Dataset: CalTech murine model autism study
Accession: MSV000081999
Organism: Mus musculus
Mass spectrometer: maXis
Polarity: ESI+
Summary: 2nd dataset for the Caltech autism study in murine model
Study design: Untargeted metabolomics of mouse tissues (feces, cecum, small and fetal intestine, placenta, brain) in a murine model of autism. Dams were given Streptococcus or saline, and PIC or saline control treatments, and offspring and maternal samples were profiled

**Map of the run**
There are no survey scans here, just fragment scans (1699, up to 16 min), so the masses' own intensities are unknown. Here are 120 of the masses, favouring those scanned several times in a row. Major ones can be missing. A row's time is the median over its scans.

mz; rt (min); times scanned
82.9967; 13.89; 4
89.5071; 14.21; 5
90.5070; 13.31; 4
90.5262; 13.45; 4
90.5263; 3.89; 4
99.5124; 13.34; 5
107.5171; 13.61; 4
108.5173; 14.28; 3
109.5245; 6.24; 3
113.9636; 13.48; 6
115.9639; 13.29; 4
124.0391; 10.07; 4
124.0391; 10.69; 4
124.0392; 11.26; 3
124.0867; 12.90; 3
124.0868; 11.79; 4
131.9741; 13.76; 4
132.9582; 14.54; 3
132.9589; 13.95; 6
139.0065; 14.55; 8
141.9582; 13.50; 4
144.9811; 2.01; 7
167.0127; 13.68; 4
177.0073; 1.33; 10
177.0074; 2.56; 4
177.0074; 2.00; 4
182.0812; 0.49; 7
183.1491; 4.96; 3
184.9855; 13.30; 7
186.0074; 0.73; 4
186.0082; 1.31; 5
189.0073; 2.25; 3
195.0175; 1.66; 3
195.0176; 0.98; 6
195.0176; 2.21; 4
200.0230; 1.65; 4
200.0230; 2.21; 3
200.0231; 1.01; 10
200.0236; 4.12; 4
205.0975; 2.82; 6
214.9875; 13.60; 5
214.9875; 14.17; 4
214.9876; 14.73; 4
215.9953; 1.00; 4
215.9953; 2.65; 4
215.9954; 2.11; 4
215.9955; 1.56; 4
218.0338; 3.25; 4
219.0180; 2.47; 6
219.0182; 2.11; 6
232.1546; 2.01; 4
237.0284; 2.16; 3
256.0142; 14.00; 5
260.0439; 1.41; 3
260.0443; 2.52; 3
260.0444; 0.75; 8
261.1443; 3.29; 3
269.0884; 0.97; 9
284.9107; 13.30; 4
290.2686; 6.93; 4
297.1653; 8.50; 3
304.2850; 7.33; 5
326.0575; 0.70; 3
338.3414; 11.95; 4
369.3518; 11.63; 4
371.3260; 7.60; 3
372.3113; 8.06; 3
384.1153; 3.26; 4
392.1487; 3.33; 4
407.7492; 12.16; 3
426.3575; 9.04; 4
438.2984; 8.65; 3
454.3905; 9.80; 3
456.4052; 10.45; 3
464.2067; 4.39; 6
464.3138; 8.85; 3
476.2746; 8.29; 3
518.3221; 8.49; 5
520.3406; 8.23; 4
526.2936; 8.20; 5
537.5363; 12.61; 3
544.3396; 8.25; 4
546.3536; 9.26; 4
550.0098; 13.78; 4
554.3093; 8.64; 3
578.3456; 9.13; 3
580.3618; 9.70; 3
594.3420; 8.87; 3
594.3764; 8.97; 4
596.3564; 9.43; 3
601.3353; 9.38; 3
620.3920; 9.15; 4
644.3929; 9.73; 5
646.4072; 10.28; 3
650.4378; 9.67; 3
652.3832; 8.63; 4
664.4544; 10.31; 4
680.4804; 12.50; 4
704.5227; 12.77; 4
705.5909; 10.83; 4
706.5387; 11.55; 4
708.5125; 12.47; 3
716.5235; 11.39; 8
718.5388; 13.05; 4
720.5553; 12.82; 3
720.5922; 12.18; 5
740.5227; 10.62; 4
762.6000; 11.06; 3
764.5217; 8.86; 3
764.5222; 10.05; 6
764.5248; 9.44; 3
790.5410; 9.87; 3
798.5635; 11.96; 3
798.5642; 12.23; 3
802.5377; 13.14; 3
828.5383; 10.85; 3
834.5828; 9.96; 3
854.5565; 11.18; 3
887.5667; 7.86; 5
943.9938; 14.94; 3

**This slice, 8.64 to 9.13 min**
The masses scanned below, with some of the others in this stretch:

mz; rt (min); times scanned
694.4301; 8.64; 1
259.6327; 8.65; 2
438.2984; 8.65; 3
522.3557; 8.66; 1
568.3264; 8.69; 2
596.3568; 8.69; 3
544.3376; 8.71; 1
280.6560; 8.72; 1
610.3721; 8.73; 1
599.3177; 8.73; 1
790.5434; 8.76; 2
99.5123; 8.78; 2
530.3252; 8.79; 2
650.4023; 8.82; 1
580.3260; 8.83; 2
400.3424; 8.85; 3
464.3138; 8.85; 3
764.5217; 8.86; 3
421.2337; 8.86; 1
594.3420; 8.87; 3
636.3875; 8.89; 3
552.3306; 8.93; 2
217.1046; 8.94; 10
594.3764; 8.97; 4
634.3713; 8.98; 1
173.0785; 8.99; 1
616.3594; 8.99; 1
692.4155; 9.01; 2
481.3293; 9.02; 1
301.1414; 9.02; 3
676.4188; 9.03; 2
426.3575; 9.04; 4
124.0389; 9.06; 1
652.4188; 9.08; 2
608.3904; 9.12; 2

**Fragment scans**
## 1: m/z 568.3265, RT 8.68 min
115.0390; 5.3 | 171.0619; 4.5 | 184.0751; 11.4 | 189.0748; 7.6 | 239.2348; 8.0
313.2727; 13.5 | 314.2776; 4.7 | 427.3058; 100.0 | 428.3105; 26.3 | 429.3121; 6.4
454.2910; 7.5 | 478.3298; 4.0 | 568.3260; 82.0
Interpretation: Ion formula probably C26H51NO10P+. Confidence 0.75. Class: Glycerophospholipids.
Peak assignments:
- 115.0390 C5H7O3+
- 184.0751 C12H10NO+
- 189.0748 C8H13O5+
- 239.2348 C16H31O+
- 313.2727 C19H37O3+
- 427.3058 C24H43O6+
- 454.2910 C21H45NO7P+
- 478.3298 C24H49NO6P+ loss of C2H2O4
- 568.3260 C26H51NO10P+ precursor

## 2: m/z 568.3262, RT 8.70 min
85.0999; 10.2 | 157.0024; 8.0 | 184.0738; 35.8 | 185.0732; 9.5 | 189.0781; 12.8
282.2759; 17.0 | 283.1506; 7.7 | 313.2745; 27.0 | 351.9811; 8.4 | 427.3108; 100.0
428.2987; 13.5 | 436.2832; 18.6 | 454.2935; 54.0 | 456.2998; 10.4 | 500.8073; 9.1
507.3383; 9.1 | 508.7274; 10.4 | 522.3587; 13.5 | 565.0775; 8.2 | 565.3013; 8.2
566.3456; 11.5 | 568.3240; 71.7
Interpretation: Ion formula probably C26H51NO10P+. Confidence 0.58.
Peak assignments:
- 85.0999 C6H13+
- 313.2745 C19H37O3+
- 428.2987 C23H42NO6+
- 436.2832 C21H43NO6P+
- 454.2935 C21H45NO7P+
- 568.3240 C26H51NO10P+ precursor

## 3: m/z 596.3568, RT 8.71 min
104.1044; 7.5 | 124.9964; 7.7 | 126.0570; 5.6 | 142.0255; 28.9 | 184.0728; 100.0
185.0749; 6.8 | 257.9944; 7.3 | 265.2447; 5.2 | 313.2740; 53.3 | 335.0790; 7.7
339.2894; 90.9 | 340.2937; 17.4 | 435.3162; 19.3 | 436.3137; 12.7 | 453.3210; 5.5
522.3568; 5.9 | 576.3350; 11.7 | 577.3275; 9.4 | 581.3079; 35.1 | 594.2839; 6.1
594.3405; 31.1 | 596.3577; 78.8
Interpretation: Ion formula probably C28H55NO10P+. Confidence 0.57.
Peak assignments:
- 142.0255 C2H9NO4P+
- 184.0728 C5H15NO4P+
- 313.2740 C19H37O3+
- 339.2894 C21H39O3+
- 453.3210 C26H45O6+
- 522.3568 C26H53NO7P+ loss of C2H2O3
- 596.3577 C28H55NO10P+ precursor

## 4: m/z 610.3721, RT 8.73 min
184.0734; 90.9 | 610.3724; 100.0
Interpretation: Ion C29H57NO10P+, likely [M+H]+ of C29H56NO10P; structure open. Confidence 0.90. Class: Glycerophospholipids.
Peak assignments:
- 184.0734 C5H15NO4P+
- 610.3724 C29H57NO10P+ precursor

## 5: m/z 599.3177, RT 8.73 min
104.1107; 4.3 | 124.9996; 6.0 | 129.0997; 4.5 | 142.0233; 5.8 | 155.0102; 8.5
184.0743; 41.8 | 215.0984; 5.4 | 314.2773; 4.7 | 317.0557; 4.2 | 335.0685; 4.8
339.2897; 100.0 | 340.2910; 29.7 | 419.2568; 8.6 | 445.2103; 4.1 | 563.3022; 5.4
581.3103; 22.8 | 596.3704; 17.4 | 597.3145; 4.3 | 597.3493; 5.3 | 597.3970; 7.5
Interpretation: Formula C28H39FN10O4 ([M+H]+), rings plus double bonds: 14. No structure assigned.
Peak assignments:
- 335.0685 C20H12FO4+
- 563.3022 C28H36FN10O2+ loss of 2 H2O
- 581.3103 C28H38FN10O3+ loss of H2O

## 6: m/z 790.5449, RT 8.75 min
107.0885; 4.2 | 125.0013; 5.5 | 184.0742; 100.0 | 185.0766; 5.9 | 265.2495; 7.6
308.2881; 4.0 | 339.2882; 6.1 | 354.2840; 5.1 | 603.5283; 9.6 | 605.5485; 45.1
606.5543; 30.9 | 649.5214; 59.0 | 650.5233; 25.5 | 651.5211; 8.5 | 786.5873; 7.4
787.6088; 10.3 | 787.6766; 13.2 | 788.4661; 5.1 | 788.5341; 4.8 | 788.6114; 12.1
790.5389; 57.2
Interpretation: Ion formula probably C45H77NO8P+. This scan alone may not settle the call. Confidence 0.54.
Peak assignments:
- 339.2882 C21H39O3+
- 605.5485 C39H73O4+
- 649.5214 C43H69O4+

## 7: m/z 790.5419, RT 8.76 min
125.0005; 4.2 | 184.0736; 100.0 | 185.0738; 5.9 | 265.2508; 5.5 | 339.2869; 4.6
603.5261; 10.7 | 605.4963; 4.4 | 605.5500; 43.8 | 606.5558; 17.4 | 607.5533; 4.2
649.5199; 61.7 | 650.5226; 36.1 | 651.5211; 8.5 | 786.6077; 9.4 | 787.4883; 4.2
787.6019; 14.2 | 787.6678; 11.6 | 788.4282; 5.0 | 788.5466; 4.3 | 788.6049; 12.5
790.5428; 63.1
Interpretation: The ion is best explained as C45H77NO8P+.
Peak assignments:
- 125.0005 C2H6O4P+
- 184.0736 C5H15NO4P+
- 265.2508 C18H33O+
- 339.2869 C21H39O3+
- 605.5500 C39H73O4+
- 649.5199 C43H69O4+
- 650.5226 C39H73NO4P+
- 790.5428 C45H77NO8P+ precursor

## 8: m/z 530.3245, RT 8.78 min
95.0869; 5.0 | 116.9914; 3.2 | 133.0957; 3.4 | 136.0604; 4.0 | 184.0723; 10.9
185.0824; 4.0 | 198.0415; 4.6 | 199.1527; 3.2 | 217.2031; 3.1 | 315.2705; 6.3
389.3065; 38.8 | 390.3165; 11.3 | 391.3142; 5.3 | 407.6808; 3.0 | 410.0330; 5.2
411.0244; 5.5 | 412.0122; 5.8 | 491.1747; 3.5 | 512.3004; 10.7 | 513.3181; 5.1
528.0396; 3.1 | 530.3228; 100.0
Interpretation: Composition C27H49NO7P+; not identified further. Confidence 0.93. Class: Glycerophospholipids.
Peak assignments:
- 136.0604 C4H10NO4+
- 184.0723 C5H15NO4P+
- 389.3065 C25H41O3+
- 530.3228 C27H49NO7P+ precursor

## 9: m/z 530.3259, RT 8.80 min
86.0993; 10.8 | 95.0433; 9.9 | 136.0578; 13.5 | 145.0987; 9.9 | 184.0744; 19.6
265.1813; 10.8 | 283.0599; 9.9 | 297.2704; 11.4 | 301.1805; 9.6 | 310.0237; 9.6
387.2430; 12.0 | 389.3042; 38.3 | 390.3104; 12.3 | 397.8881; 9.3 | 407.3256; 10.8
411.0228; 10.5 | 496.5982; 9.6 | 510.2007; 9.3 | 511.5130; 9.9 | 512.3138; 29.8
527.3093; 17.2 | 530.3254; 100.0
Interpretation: Ion formula probably C27H49NO7P+. This scan alone may not settle the call.

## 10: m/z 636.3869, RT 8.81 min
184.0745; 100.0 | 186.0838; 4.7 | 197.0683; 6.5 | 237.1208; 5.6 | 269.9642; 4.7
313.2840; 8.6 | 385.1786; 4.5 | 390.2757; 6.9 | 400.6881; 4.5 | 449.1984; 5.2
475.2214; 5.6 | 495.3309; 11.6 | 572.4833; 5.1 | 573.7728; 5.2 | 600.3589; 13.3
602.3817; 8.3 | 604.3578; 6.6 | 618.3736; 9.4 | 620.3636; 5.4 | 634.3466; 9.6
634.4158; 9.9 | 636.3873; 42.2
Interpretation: Ion formula probably C31H59NO10P+. Confidence 0.87. Class: Glycerophospholipids.
Peak assignments:
- 269.9642 C5H5NO10P+
- 390.2757 C20H41NO4P+
- 495.3309 C28H47O7+
- 604.3578 C30H55NO9P+ loss of CH4O
- 618.3736 C31H57NO9P+ loss of H2O
- 636.3873 C31H59NO10P+ precursor

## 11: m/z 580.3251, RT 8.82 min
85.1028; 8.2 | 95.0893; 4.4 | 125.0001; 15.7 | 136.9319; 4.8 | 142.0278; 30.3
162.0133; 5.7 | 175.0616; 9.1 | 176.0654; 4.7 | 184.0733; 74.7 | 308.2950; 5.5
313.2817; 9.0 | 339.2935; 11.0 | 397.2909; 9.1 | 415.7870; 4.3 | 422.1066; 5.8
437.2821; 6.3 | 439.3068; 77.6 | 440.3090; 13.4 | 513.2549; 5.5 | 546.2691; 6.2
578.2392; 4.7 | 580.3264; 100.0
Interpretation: Ion formula probably C27H51NO10P+. Confidence 0.82. Class: Glycerophospholipids.
Peak assignments:
- 125.0001 C2H6O4P+
- 184.0733 C5H15NO4P+
- 308.2950 C20H38NO+
- 397.2909 C23H41O5+
- 437.2821 C25H42O4P+
- 439.3068 C25H43O6+
- 580.3264 C27H51NO10P+ precursor

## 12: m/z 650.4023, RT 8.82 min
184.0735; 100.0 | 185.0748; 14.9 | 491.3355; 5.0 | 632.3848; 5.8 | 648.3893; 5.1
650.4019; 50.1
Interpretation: Ion C32H61NO10P+, likely [M+H]+ of C32H60NO10P; structure open. Confidence 0.80. Class: Glycerophospholipids.
Peak assignments:
- 184.0735 C5H15NO4P+
- 491.3355 C29H47O6+
- 650.4019 C32H61NO10P+ precursor

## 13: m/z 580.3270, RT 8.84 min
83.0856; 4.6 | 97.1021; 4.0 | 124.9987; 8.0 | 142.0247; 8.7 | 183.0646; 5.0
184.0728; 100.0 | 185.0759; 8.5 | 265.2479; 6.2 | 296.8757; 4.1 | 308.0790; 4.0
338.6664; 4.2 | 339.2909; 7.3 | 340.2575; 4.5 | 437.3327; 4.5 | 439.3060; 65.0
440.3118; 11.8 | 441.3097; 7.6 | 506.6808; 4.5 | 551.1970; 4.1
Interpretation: Ion formula probably C27H51NO10P+. Confidence 0.75. Class: Glycerophospholipids.
Peak assignments:
- 83.0856 C6H11+
- 97.1021 C7H13+
- 124.9987 C2H6O4P+
- 142.0247 C2H9NO4P+
- 183.0646 C9H11O4+
- 184.0728 C5H15NO4P+
- 439.3060 C25H43O6+

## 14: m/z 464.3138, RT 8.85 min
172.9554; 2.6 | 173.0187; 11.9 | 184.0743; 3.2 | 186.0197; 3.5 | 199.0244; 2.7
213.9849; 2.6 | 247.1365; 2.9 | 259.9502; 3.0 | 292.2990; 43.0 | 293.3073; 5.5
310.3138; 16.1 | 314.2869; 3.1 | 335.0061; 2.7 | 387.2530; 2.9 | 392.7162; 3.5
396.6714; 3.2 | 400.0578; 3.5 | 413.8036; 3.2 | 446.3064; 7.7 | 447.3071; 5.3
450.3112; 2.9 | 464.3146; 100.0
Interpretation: Tentatively the lipid LPE O-18:2 (C23H46NO6P, [M+H]+). Confidence 0.58.
Peak assignments:
- 292.2990 C20H38N+
- 464.3146 C23H47NO6P+ precursor

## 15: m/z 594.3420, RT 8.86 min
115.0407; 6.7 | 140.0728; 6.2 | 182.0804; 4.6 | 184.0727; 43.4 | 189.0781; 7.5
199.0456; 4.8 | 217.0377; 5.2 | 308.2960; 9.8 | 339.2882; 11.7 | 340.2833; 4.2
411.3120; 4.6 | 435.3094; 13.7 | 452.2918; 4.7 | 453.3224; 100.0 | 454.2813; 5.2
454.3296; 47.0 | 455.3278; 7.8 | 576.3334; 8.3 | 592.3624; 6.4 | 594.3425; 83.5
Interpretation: Ion formula probably C28H53NO10P+. Confidence 0.79. Class: Glycerophospholipids.
Peak assignments:
- 182.0804 C9H12NO3+
- 184.0727 C5H15NO4P+
- 308.2960 C20H38NO+
- 339.2882 C21H39O3+
- 340.2833 C20H38NO3+
- 435.3094 C26H43O5+
- 452.2918 C25H43NO4P+
- 453.3224 C26H45O6+
- 454.2813 C24H40NO7+
- 454.3296 C22H49NO6P+
- 455.3278 C26H48O4P+
- 594.3425 C28H53NO10P+ precursor

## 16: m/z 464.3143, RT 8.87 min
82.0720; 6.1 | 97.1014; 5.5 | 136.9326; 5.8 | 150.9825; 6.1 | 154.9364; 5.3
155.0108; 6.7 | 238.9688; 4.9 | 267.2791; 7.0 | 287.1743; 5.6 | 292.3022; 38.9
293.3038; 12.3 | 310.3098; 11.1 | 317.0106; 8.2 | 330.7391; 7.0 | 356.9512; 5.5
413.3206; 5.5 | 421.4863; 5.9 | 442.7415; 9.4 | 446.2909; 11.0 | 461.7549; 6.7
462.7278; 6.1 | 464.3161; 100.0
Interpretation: Composition C23H47NO6P+; not identified further. This scan alone may not settle the call.

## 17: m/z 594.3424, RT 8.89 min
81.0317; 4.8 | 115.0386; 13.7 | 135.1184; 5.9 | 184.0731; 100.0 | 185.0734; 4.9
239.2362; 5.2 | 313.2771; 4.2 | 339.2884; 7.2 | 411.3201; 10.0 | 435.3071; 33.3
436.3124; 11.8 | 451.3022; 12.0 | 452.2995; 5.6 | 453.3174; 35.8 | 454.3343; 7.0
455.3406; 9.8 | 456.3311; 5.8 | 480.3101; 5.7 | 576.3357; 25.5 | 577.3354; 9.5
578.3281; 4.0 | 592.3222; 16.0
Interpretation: Ion formula probably C28H53NO10P+. This scan alone may not settle the call. Confidence 0.82.
Peak assignments:
- 115.0386 C5H7O3+
- 184.0731 C5H15NO4P+
- 239.2362 C16H31O+
- 339.2884 C21H39O3+
- 411.3201 C21H48O5P+
- 435.3071 C26H43O5+
- 451.3022 C26H43O6+
- 452.2995 C25H42NO6+
- 453.3174 C26H45O6+
- 456.3311 C25H46NO6+
- 480.3101 C23H47NO7P+

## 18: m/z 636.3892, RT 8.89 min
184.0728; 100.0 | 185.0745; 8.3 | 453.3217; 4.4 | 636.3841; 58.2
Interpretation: Ion C31H59NO10P+, likely [M+H]+ of C31H58NO10P; structure open. Confidence 0.82. Class: Glycerophospholipids.
Peak assignments:
- 184.0728 C5H15NO4P+
- 453.3217 C26H45O6+
- 636.3841 C31H59NO10P+ precursor

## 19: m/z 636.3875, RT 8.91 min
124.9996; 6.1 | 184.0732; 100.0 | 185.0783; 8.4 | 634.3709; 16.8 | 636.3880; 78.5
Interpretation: Ion formula probably C31H59NO10P+.
Peak assignments:
- 124.9996 C2H6O4P+
- 184.0732 C5H15NO4P+
- 636.3880 C31H59NO10P+ precursor

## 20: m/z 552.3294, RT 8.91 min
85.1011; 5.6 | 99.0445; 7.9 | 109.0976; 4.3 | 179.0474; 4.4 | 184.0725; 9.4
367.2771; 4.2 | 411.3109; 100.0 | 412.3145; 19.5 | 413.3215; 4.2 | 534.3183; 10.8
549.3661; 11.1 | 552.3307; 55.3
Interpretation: Ion formula probably C26H51NO9P+. Confidence 0.75. Class: Glycerophospholipids.
Peak assignments:
- 85.1011 C6H13+
- 99.0445 C5H7O2+
- 184.0725 C5H15NO4P+
- 411.3109 C24H43O5+
- 534.3183 C26H49NO8P+ loss of H2O

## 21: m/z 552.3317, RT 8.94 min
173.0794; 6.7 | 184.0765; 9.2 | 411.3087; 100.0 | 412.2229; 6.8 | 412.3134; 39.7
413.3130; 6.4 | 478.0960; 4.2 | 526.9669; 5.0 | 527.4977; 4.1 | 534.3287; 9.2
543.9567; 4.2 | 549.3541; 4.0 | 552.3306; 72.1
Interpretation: Ion formula probably C26H51NO9P+. Confidence 0.75. Class: Glycerophospholipids.
Peak assignments:
- 173.0794 C8H13O4+
- 184.0765 C12H10NO+
- 411.3087 C24H43O5+
- 552.3306 C26H51NO9P+ precursor

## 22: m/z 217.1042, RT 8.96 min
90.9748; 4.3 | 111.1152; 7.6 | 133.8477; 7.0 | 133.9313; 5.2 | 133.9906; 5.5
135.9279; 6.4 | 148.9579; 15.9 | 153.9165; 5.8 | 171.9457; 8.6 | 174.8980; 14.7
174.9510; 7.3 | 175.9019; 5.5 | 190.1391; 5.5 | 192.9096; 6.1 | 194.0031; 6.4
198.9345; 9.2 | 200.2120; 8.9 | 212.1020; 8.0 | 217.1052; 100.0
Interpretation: Reads as inorganic or metal-containing ion. This scan alone may not settle the call. Confidence 0.72.

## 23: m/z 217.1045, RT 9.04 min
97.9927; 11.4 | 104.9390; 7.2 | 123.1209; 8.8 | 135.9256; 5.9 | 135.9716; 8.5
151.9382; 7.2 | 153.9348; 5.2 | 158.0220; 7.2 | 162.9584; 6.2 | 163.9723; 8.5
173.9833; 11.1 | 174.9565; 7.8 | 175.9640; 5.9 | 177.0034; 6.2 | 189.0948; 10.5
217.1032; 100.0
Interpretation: Reads as inorganic or metal-containing ion. This scan alone may not settle the call. Confidence 0.77.

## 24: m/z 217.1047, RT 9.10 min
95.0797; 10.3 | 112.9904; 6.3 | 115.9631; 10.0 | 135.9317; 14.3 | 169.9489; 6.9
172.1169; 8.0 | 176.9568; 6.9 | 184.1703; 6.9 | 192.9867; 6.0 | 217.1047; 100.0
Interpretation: Reads as inorganic or metal-containing ion. This scan alone may not settle the call. Confidence 0.78.

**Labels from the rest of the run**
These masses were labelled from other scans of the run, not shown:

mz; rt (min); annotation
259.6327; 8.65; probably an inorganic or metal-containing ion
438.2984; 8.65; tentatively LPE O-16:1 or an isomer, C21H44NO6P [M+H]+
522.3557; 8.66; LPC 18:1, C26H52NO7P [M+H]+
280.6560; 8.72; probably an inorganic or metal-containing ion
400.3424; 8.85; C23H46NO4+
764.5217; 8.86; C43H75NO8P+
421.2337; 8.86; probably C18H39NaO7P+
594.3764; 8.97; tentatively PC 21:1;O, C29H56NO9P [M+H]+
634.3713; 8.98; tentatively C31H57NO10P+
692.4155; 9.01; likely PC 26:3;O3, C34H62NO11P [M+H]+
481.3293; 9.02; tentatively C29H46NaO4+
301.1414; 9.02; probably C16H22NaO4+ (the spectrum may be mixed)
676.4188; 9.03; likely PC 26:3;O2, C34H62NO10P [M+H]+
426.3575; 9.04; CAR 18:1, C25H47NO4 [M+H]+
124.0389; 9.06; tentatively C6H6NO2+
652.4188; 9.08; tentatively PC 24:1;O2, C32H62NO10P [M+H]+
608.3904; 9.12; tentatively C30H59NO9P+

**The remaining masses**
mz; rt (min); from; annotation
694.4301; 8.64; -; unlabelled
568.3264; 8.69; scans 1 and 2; tentatively C26H51NO10P+
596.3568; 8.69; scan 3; tentatively C28H55NO10P+
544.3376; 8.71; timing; probably [M+Na]+ of the molecule that gives 522.3557 (LPC 18:1)
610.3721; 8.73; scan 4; probably C29H56NO10P [M+H]+
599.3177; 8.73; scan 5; probably C28H39FN10O4 [M+H]+
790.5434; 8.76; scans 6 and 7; tentatively C45H77NO8P+
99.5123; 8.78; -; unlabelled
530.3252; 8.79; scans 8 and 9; C27H49NO7P+
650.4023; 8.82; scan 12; probably C32H60NO10P [M+H]+
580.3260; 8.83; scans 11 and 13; tentatively C27H51NO10P+
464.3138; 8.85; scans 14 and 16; tentatively LPE O-18:2, C23H46NO6P [M+H]+
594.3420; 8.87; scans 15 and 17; tentatively C28H53NO10P+
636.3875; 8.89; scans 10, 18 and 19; probably C31H58NO10P [M+H]+
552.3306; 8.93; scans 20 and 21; tentatively C26H51NO9P+
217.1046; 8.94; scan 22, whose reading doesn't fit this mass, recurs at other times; unlabelled (perhaps background, or a peak's tail)
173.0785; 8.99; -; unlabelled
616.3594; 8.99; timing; probably [M+Na]+ of the molecule that gives 594.3764 (tentatively PC 21:1;O)

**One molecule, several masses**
- At 8.66 min, 2 masses probably come from one molecule, LPC 18:1 (C26H52NO7P): 522.3557 [M+H]+ and 544.3376 [M+Na]+.
- At 8.97 min, 2 masses probably come from one molecule, tentatively PC 21:1;O (C29H56NO9P): 594.3764 [M+H]+ and 616.3594 [M+Na]+.